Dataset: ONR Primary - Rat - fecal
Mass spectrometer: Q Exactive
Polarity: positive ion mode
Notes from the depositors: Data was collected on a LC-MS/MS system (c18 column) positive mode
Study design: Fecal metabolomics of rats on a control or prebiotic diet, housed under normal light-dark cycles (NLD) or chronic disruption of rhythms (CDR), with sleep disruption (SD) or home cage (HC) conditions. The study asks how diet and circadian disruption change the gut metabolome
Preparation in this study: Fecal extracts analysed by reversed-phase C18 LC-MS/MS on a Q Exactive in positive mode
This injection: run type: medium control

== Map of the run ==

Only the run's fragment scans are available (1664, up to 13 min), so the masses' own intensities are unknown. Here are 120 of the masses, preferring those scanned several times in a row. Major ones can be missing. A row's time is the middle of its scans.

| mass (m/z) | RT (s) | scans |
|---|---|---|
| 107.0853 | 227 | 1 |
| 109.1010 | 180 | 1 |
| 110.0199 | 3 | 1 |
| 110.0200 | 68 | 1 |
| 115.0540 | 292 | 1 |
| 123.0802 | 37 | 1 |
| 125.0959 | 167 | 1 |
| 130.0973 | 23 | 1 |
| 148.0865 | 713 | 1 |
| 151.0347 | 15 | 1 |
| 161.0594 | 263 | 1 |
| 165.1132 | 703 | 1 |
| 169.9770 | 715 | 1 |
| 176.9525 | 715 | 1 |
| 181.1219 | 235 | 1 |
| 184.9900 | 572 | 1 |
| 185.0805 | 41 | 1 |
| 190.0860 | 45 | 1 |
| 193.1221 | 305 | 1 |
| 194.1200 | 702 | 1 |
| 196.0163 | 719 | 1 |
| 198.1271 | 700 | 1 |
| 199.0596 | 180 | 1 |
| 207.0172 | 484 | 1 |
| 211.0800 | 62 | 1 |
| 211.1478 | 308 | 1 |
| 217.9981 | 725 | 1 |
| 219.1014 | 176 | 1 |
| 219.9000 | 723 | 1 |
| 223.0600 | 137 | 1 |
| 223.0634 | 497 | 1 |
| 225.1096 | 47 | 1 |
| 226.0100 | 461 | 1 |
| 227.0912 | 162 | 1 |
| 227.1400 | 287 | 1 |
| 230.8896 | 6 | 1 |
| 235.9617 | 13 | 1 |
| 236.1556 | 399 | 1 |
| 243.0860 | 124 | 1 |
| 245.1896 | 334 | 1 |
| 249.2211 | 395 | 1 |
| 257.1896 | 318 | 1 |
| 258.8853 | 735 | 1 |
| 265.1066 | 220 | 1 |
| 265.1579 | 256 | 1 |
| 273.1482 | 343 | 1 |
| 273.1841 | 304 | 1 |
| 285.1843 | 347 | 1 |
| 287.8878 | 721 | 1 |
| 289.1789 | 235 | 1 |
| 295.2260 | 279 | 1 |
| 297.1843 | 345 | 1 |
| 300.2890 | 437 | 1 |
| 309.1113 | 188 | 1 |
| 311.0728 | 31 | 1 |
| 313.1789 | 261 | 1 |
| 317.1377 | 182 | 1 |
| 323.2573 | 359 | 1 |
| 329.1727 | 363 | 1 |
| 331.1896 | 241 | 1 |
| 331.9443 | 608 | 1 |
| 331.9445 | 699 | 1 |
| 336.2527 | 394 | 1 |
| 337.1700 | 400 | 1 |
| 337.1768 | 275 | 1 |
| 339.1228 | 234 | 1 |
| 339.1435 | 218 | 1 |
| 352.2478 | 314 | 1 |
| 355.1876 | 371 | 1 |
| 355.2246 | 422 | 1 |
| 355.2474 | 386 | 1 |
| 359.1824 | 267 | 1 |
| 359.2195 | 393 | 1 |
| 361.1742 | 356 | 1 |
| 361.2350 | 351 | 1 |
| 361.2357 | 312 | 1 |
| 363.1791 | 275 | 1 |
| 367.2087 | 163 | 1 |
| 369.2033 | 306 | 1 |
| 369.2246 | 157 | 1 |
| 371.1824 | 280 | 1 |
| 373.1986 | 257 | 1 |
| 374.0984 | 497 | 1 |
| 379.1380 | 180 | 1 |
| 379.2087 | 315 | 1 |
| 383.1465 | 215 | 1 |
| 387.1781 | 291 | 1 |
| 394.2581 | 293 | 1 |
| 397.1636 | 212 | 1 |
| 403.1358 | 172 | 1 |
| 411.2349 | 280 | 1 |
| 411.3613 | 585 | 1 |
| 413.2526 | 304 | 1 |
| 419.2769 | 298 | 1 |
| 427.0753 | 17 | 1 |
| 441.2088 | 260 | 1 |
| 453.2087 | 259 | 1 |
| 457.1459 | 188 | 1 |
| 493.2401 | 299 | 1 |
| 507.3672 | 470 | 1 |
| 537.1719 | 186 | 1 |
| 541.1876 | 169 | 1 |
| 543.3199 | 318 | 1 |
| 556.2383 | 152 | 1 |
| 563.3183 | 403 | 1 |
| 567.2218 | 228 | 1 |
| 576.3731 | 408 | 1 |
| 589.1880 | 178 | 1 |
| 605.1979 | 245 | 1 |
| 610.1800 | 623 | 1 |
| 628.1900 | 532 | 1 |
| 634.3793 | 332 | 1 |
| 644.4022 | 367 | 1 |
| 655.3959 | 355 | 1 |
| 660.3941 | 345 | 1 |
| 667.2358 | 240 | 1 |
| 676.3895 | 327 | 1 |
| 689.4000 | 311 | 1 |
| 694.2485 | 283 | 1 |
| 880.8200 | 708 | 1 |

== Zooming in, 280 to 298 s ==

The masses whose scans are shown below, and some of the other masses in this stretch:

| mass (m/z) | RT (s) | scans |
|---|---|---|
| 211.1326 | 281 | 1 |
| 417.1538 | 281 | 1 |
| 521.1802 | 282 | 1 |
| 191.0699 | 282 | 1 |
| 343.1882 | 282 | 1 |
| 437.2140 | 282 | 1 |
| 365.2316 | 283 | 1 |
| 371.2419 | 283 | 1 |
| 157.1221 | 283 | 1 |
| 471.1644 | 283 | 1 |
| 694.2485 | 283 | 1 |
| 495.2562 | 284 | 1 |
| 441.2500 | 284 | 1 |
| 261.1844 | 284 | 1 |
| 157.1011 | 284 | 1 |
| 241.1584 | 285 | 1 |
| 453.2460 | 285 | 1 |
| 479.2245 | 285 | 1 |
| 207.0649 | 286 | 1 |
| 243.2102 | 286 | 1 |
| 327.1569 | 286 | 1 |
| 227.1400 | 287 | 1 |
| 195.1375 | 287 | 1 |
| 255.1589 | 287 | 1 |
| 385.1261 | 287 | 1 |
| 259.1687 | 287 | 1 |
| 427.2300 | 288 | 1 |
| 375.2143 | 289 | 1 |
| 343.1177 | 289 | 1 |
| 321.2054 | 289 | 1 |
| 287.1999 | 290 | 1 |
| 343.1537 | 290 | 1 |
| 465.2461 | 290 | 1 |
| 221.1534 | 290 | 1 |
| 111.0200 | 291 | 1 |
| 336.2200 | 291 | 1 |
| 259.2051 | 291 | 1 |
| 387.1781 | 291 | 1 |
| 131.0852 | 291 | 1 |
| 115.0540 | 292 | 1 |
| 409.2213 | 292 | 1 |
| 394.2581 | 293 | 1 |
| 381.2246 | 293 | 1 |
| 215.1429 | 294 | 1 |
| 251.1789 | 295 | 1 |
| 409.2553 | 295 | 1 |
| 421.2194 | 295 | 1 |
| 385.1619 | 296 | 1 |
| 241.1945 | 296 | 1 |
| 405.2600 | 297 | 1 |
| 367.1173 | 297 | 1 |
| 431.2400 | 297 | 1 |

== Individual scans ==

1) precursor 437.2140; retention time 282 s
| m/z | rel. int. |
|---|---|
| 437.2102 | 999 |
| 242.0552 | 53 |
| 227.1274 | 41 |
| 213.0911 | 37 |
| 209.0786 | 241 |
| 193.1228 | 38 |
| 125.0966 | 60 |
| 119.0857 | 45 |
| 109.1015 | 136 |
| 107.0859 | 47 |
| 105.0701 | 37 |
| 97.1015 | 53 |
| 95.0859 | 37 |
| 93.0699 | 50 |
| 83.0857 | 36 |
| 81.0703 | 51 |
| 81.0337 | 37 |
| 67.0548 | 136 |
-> Low-mass fragments fit 125.0966 C8H13O+, 119.0857 C9H11+, 109.1015 C8H13+, 107.0859 C8H11+, 105.0701 C8H9+, 97.1015 C7H13+, 95.0859 C7H11+, 93.0699 C7H9+, 83.0857 C6H11+, 81.0703 C6H9+, 81.0337 C5H5O+, 67.0548 C5H7+.

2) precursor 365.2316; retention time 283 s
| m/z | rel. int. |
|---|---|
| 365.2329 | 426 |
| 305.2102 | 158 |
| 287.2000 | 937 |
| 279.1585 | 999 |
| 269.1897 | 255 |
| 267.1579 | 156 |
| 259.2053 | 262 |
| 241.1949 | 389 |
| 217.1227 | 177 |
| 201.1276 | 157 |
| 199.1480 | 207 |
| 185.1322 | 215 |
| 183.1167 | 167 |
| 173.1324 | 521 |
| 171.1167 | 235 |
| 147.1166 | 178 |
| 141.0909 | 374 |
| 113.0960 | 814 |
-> Ion C21H33O5+, likely [M+H]+ of C21H32O5; structure open.
Peak assignments:
- 113.0960: C7H13O+
- 141.0909: C8H13O2+
- 147.1166: C11H15+
- 171.1167: C13H15+ (C8H18O5 lost)
- 173.1324: C13H17+ (C8H16O5 lost)
- 183.1167: C14H15+
- 185.1322: C14H17+ (C7H16O5 lost)
- 199.1480: C15H19+ (C6H14O5 lost)
- 201.1276: C14H17O+ (C7H16O4 lost)
- 217.1227: C14H17O2+ (C7H16O3 lost)
- 241.1949: C18H25+ (C3H8O5 lost)
- 259.2053: C18H27O+ (C3H6O4 lost)
- 269.1897: C19H25O+
- 279.1585: C16H23O4+ (C5H10O lost)
- 287.2000: C19H27O2+ (C2H6O3 lost)
- 305.2102: C19H29O3+ (C2H4O2 lost)
- 365.2329: C21H33O5+ precursor

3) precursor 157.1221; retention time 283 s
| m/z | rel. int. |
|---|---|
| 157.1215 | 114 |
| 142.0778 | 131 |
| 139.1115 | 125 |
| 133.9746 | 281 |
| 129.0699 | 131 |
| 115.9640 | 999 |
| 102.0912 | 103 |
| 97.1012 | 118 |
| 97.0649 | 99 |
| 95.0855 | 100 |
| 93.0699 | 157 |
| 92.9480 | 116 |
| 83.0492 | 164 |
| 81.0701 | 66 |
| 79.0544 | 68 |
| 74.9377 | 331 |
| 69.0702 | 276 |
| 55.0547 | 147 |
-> Ion formula C9H17O2+; adduct and structure open. This scan alone may not settle the call. Some main peaks are unassigned, so the spectrum may be mixed.

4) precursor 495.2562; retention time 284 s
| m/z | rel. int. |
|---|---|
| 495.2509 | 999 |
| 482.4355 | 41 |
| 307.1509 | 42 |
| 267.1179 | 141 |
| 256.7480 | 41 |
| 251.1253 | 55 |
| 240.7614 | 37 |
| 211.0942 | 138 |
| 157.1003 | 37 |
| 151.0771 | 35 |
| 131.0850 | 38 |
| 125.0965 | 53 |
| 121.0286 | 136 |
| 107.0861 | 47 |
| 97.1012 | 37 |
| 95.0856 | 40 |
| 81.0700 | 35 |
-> Low-mass fragments fit 131.0850 C10H11+, 125.0965 C8H13O+, 107.0861 C8H11+, 97.1012 C7H13+, 95.0856 C7H11+, 81.0700 C6H9+.

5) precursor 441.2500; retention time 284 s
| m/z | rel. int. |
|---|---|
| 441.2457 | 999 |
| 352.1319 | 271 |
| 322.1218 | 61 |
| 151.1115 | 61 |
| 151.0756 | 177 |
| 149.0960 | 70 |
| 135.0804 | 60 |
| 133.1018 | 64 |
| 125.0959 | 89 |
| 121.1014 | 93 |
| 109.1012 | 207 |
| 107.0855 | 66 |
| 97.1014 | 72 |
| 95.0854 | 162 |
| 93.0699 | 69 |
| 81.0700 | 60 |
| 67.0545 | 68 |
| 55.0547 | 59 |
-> Low-mass fragments fit 151.1115 C10H15O+, 151.0756 C9H11O2+, 149.0960 C10H13O+, 135.0804 C9H11O+, 125.0959 C8H13O+, 121.1014 C9H13+, 109.1012 C8H13+, 107.0855 C8H11+, 97.1014 C7H13+, 95.0854 C7H11+, 93.0699 C7H9+, 81.0700 C6H9+, 67.0545 C5H7+, 55.0547 C4H7+.

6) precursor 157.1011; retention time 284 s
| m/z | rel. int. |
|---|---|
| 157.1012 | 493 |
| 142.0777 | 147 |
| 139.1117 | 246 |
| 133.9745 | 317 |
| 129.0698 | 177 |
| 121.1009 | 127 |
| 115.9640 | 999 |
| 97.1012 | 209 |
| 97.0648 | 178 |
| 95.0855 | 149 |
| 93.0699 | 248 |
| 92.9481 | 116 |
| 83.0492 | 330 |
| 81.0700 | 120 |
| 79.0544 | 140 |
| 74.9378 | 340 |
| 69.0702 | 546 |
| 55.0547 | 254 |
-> Tentative composition C12H13+. Possibly formed in the source.

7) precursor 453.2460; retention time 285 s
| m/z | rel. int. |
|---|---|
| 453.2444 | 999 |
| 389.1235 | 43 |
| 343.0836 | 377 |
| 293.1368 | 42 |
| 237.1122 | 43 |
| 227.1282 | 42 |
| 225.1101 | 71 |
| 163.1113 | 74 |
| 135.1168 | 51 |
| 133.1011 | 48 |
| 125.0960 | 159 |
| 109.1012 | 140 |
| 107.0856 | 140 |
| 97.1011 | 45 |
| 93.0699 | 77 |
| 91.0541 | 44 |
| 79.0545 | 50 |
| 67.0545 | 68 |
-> Low-mass fragments fit 163.1113 C11H15O+, 135.1168 C10H15+, 133.1011 C10H13+, 125.0960 C8H13O+, 109.1012 C8H13+, 107.0856 C8H11+, 97.1011 C7H13+, 93.0699 C7H9+, 91.0541 C7H7+, 79.0545 C6H7+, 67.0545 C5H7+.

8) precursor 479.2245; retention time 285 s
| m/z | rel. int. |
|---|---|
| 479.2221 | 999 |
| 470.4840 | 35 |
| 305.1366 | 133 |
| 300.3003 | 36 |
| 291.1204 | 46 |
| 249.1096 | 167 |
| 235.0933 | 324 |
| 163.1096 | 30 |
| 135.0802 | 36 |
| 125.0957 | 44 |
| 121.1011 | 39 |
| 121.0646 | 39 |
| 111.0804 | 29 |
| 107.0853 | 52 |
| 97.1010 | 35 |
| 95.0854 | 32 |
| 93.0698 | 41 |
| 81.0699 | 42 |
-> Tentative formulas, best first: C23H36NaO9+ 0.62. Top candidate: [M+Na]+ of C23H36O9. Assuming C23H36NaO9+: peaks explained: 305.1366 C15H22NaO5+, 291.1204 C14H20NaO5+, 249.1096 C12H18NaO4+, 235.0933 C11H16NaO4+, 163.1096 C9H16NaO+, 135.0802 C9H11O+, 125.0957 C8H13O+, 121.1011 C9H13+, 121.0646 C8H9O+, 111.0804 C7H11O+, 107.0853 C8H11+, 97.1010 C7H13+, 95.0854 C7H11+, 93.0698 C7H9+, 81.0699 C6H9+.

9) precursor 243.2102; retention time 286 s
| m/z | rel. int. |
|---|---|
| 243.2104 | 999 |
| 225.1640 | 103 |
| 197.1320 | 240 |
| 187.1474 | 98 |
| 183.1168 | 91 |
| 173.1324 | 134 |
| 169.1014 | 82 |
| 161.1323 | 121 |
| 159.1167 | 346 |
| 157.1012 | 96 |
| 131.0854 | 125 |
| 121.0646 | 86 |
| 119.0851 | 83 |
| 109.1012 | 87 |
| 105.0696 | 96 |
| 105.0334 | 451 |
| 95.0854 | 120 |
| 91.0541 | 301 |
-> Tentative composition C18H27+.
Peak assignments:
- 91.0541: C7H7+ (C11H20 lost)
- 95.0854: C7H11+ (C11H16 lost)
- 105.0696: C8H9+ (C10H18 lost)
- 109.1012: C8H13+ (C10H14 lost)
- 119.0851: C9H11+ (C9H16 lost)
- 131.0854: C10H11+ (C8H16 lost)
- 157.1012: C12H13+ (C6H14 lost)
- 159.1167: C12H15+ (C6H12 lost)
- 161.1323: C12H17+ (C6H10 lost)
- 173.1324: C13H17+ (C5H10 lost)
- 187.1474: C14H19+ (C4H8 lost)
- 243.2104: C18H27+ precursor

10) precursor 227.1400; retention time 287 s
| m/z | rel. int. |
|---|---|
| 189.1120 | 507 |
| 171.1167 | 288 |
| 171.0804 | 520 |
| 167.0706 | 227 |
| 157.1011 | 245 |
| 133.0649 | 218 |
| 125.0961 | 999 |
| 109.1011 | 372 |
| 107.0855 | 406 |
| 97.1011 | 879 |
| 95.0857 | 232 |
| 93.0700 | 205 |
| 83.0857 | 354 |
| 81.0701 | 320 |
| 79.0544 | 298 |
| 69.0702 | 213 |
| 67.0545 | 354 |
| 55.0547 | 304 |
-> Low-mass fragments fit 171.1167 C13H15+, 167.0706 C9H11O3+, 157.1011 C12H13+, 125.0961 C8H13O+, 109.1011 C8H13+, 107.0855 C8H11+, 97.1011 C7H13+, 95.0857 C7H11+, 93.0700 C7H9+, 83.0857 C6H11+, 81.0701 C6H9+, 79.0544 C6H7+, 69.0702 C5H9+, 67.0545 C5H7+, 55.0547 C4H7+.

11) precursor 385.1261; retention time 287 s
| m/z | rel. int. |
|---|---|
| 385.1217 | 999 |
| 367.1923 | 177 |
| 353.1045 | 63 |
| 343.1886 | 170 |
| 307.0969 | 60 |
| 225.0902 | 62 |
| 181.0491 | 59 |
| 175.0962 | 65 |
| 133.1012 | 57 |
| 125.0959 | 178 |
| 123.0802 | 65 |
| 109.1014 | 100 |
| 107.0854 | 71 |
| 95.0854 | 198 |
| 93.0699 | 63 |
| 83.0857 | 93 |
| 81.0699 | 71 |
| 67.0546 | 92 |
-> Low-mass fragments fit 133.1012 C10H13+, 125.0959 C8H13O+, 123.0802 C8H11O+, 109.1014 C8H13+, 107.0854 C8H11+, 95.0854 C7H11+, 93.0699 C7H9+, 83.0857 C6H11+, 81.0699 C6H9+, 67.0546 C5H7+.

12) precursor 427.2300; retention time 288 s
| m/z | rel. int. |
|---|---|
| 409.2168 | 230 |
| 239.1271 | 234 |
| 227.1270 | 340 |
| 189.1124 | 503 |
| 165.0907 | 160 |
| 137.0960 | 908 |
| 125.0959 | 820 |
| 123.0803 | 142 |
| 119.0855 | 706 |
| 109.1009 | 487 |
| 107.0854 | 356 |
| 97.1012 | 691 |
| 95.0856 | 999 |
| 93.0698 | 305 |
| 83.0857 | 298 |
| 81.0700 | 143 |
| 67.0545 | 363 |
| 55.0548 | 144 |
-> Low-mass fragments fit 137.0960 C9H13O+, 125.0959 C8H13O+, 123.0803 C8H11O+, 119.0855 C9H11+, 109.1009 C8H13+, 107.0854 C8H11+, 97.1012 C7H13+, 95.0856 C7H11+, 93.0698 C7H9+, 83.0857 C6H11+, 81.0700 C6H9+, 67.0545 C5H7+. Tentative formulas, best first: C20H36NaO8+ 0.34.

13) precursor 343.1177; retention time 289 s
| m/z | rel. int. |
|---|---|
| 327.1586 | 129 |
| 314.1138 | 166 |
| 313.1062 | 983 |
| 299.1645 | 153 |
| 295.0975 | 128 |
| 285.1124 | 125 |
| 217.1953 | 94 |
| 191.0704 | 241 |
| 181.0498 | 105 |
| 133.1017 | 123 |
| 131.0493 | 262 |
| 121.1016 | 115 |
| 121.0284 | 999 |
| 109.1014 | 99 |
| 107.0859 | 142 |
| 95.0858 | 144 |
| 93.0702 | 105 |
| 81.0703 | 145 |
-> Tentative composition C19H19O6+.
Peak assignments:
- 81.0703: C6H9+
- 93.0702: C7H9+
- 95.0858: C7H11+
- 107.0859: C8H11+
- 109.1014: C8H13+
- 121.0284: C7H5O2+
- 121.1016: C9H13+
- 131.0493: C9H7O+
- 133.1017: C10H13+
- 181.0498: C9H9O4+ (C10H10O2 lost)
- 191.0704: C11H11O3+ (C8H8O3 lost)
- 285.1124: C17H17O4+ (C2H2O2 lost)
- 313.1062: C18H17O5+ (CH2O lost)
- 314.1138: C18H18O5+•

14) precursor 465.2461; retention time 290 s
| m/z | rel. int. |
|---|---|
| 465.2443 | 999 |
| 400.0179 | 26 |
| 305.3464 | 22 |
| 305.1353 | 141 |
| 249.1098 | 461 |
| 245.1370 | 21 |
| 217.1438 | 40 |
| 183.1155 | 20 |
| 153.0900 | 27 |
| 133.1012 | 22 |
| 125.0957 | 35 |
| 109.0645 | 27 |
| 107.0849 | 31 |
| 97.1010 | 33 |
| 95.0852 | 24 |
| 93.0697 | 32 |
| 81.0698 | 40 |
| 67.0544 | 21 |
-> Low-mass fragments fit 125.0957 C8H13O+, 109.0645 C7H9O+, 107.0849 C8H11+, 97.1010 C7H13+, 95.0852 C7H11+, 93.0697 C7H9+, 81.0698 C6H9+.

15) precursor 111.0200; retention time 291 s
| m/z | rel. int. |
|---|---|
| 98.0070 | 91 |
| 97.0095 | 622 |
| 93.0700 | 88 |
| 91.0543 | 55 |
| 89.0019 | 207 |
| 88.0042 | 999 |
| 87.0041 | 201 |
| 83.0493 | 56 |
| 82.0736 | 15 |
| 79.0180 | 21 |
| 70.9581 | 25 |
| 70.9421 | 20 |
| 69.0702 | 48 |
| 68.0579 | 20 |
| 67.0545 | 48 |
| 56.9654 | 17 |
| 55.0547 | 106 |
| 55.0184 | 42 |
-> Not annotated.

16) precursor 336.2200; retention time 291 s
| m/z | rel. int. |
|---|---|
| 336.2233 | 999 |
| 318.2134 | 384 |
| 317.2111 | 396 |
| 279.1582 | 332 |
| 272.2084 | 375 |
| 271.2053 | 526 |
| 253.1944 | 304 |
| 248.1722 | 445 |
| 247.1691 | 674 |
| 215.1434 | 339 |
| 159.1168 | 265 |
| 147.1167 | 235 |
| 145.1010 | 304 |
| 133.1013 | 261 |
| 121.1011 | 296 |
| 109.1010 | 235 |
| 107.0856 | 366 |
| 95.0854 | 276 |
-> Low-mass fragments fit 159.1168 C12H15+, 147.1167 C11H15+, 145.1010 C11H13+, 133.1013 C10H13+, 121.1011 C9H13+, 109.1010 C8H13+, 107.0856 C8H11+, 95.0854 C7H11+.

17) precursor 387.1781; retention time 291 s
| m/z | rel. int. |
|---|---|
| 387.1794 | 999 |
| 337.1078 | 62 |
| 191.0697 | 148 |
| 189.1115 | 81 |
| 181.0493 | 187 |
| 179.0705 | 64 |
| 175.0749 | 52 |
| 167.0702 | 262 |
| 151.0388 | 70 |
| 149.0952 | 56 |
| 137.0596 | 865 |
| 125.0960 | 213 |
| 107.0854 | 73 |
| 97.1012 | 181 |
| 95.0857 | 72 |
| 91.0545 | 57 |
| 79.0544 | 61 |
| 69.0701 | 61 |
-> Low-mass fragments fit 125.0960 C8H13O+, 107.0854 C8H11+, 97.1012 C7H13+, 95.0857 C7H11+, 91.0545 C7H7+, 79.0544 C6H7+, 69.0701 C5H9+.

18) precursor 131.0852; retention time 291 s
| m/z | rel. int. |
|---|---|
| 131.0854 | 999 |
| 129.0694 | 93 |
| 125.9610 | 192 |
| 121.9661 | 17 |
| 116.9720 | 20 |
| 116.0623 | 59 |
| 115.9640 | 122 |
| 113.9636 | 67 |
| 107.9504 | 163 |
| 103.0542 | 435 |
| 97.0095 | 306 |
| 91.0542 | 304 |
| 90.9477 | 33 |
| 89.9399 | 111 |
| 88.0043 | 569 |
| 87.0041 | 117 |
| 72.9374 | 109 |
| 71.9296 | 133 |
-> Tentative composition C10H11+.

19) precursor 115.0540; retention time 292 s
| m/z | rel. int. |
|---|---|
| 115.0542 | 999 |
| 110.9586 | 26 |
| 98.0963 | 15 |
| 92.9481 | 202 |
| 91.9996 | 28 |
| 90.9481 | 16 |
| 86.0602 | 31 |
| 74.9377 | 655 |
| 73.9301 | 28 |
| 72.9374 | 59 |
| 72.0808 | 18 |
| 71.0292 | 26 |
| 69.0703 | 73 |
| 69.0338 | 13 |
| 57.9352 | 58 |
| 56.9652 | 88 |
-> Tentative composition C9H7+. Another ion of the same compound would help confirm this.

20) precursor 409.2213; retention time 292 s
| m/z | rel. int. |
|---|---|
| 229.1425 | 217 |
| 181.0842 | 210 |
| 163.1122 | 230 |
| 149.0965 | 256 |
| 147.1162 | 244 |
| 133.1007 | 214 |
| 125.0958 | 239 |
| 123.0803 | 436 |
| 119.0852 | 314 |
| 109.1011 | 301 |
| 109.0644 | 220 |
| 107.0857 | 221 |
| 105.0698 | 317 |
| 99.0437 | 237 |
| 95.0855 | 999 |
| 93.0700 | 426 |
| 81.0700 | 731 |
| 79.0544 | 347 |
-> Tentative composition C22H33O7+.
Peak assignments:
- 79.0544: C6H7+
- 81.0700: C6H9+
- 93.0700: C7H9+
- 95.0855: C7H11+
- 99.0437: C5H7O2+
- 105.0698: C8H9+
- 107.0857: C8H11+
- 109.0644: C7H9O+
- 109.1011: C8H13+
- 119.0852: C9H11+
- 123.0803: C8H11O+
- 125.0958: C8H13O+
- 133.1007: C10H13+
- 147.1162: C11H15+
- 149.0965: C10H13O+
- 163.1122: C11H15O+
- 229.1425: C12H21O4+ (C10H12O3 lost)

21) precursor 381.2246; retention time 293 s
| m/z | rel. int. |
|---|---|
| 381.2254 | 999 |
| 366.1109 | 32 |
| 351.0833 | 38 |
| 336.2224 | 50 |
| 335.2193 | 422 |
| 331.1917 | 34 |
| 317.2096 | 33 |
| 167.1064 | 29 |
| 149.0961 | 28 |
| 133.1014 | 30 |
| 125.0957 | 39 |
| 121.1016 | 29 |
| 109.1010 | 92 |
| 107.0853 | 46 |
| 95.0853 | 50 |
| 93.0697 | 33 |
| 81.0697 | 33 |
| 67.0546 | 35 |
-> Neutral losses: CH2O2 to 335.2193. Low-mass fragments fit 149.0961 C10H13O+, 133.1014 C10H13+, 125.0957 C8H13O+, 121.1016 C9H13+, 109.1010 C8H13+, 107.0853 C8H11+, 95.0853 C7H11+, 93.0697 C7H9+, 81.0697 C6H9+, 67.0546 C5H7+.

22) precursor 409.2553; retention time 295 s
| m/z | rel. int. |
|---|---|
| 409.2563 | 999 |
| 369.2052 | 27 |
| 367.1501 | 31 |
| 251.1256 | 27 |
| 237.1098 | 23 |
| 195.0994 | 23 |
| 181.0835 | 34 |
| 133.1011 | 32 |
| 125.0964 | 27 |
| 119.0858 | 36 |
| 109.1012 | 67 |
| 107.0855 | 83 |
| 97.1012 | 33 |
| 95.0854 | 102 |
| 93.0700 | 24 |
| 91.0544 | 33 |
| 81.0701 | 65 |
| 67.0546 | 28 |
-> Low-mass fragments fit 133.1011 C10H13+, 125.0964 C8H13O+, 119.0858 C9H11+, 109.1012 C8H13+, 107.0855 C8H11+, 97.1012 C7H13+, 95.0854 C7H11+, 93.0700 C7H9+, 91.0544 C7H7+, 81.0701 C6H9+, 67.0546 C5H7+. Possible markers: 91.0544 (benzyl or tropylium). Tentative formulas, best first: C21H38NaO6+ 0.10; C21H36F3O4+ 0.08.

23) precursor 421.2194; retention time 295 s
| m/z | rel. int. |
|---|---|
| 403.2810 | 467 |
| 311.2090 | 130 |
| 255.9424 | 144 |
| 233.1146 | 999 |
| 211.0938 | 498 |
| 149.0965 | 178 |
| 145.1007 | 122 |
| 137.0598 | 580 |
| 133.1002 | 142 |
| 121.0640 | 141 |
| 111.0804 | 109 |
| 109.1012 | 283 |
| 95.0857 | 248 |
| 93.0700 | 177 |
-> Ion C21H34NaO7+, likely [M+Na]+ of C21H34O7; structure open.
Peak assignments:
- 93.0700: C7H9+
- 95.0857: C7H11+
- 109.1012: C8H13+
- 111.0804: C7H11O+
- 121.0640: C8H9O+
- 133.1002: C10H13+
- 137.0598: C8H9O2+
- 145.1007: C11H13+
- 149.0965: C10H13O+
- 211.0938: C9H16NaO4+
- 233.1146: C12H18NaO3+ (C9H16O4 lost)

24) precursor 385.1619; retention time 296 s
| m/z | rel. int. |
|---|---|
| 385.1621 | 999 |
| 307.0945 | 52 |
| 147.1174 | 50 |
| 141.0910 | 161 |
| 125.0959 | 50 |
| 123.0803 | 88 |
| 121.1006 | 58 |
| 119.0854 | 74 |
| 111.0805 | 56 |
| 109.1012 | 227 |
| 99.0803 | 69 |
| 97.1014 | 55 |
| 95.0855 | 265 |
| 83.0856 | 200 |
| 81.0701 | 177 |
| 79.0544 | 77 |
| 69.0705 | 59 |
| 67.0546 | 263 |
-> Tentative composition C20H26NaO6+.
Peak assignments:
- 67.0546: C5H7+
- 69.0705: C5H9+
- 79.0544: C6H7+
- 81.0701: C6H9+
- 83.0856: C6H11+
- 95.0855: C7H11+
- 97.1014: C7H13+
- 99.0803: C6H11O+
- 109.1012: C8H13+
- 111.0805: C7H11O+
- 119.0854: C9H11+
- 121.1006: C9H13+
- 123.0803: C8H11O+
- 125.0959: C8H13O+
- 141.0910: C8H13O2+
- 147.1174: C11H15+
- 385.1621: C20H26NaO6+ precursor

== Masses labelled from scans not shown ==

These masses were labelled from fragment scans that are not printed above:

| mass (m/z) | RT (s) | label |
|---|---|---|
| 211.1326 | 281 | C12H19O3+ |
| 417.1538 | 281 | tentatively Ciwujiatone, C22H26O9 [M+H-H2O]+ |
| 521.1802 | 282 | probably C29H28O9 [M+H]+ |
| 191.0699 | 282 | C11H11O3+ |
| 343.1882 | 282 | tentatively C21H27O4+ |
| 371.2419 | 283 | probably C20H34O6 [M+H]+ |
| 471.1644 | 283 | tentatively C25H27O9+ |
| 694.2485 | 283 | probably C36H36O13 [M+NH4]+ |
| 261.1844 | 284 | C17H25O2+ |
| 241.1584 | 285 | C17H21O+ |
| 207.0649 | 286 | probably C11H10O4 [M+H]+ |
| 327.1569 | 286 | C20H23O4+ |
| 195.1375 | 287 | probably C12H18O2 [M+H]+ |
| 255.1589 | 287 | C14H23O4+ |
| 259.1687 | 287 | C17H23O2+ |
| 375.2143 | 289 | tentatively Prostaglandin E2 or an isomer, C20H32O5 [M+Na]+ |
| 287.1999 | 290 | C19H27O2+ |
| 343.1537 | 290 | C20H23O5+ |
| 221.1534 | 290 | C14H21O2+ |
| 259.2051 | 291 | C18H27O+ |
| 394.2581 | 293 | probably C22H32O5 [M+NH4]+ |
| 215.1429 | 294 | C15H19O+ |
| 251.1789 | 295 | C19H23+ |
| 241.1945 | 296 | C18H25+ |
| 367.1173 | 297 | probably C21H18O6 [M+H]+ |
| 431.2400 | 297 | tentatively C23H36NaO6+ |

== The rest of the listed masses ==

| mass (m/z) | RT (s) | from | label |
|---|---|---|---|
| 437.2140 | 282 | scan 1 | no label |
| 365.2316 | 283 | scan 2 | probably C21H32O5 [M+H]+ |
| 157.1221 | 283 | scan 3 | probably C9H17O2+ (the spectrum may be mixed) |
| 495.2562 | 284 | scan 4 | no label |
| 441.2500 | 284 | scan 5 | no label |
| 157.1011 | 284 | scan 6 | tentatively C12H13+ |
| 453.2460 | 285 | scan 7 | no label |
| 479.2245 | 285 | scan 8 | no label |
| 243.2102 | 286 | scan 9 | tentatively C18H27+ |
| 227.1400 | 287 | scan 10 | no label |
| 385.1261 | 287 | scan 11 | no label |
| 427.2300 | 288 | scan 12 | no label |
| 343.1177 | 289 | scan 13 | tentatively C19H19O6+ |
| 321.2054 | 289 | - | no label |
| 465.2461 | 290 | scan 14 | no label |
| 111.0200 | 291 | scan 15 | no label |
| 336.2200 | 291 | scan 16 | no label |
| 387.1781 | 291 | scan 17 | no label |
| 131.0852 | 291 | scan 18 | tentatively C10H11+ |
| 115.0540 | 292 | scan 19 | tentatively C9H7+ |
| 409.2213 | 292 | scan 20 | tentatively C22H33O7+ |
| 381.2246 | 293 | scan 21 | no label |
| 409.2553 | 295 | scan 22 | no label |
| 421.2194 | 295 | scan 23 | probably C21H34O7 [M+Na]+ |
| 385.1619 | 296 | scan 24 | tentatively C20H26NaO6+ |
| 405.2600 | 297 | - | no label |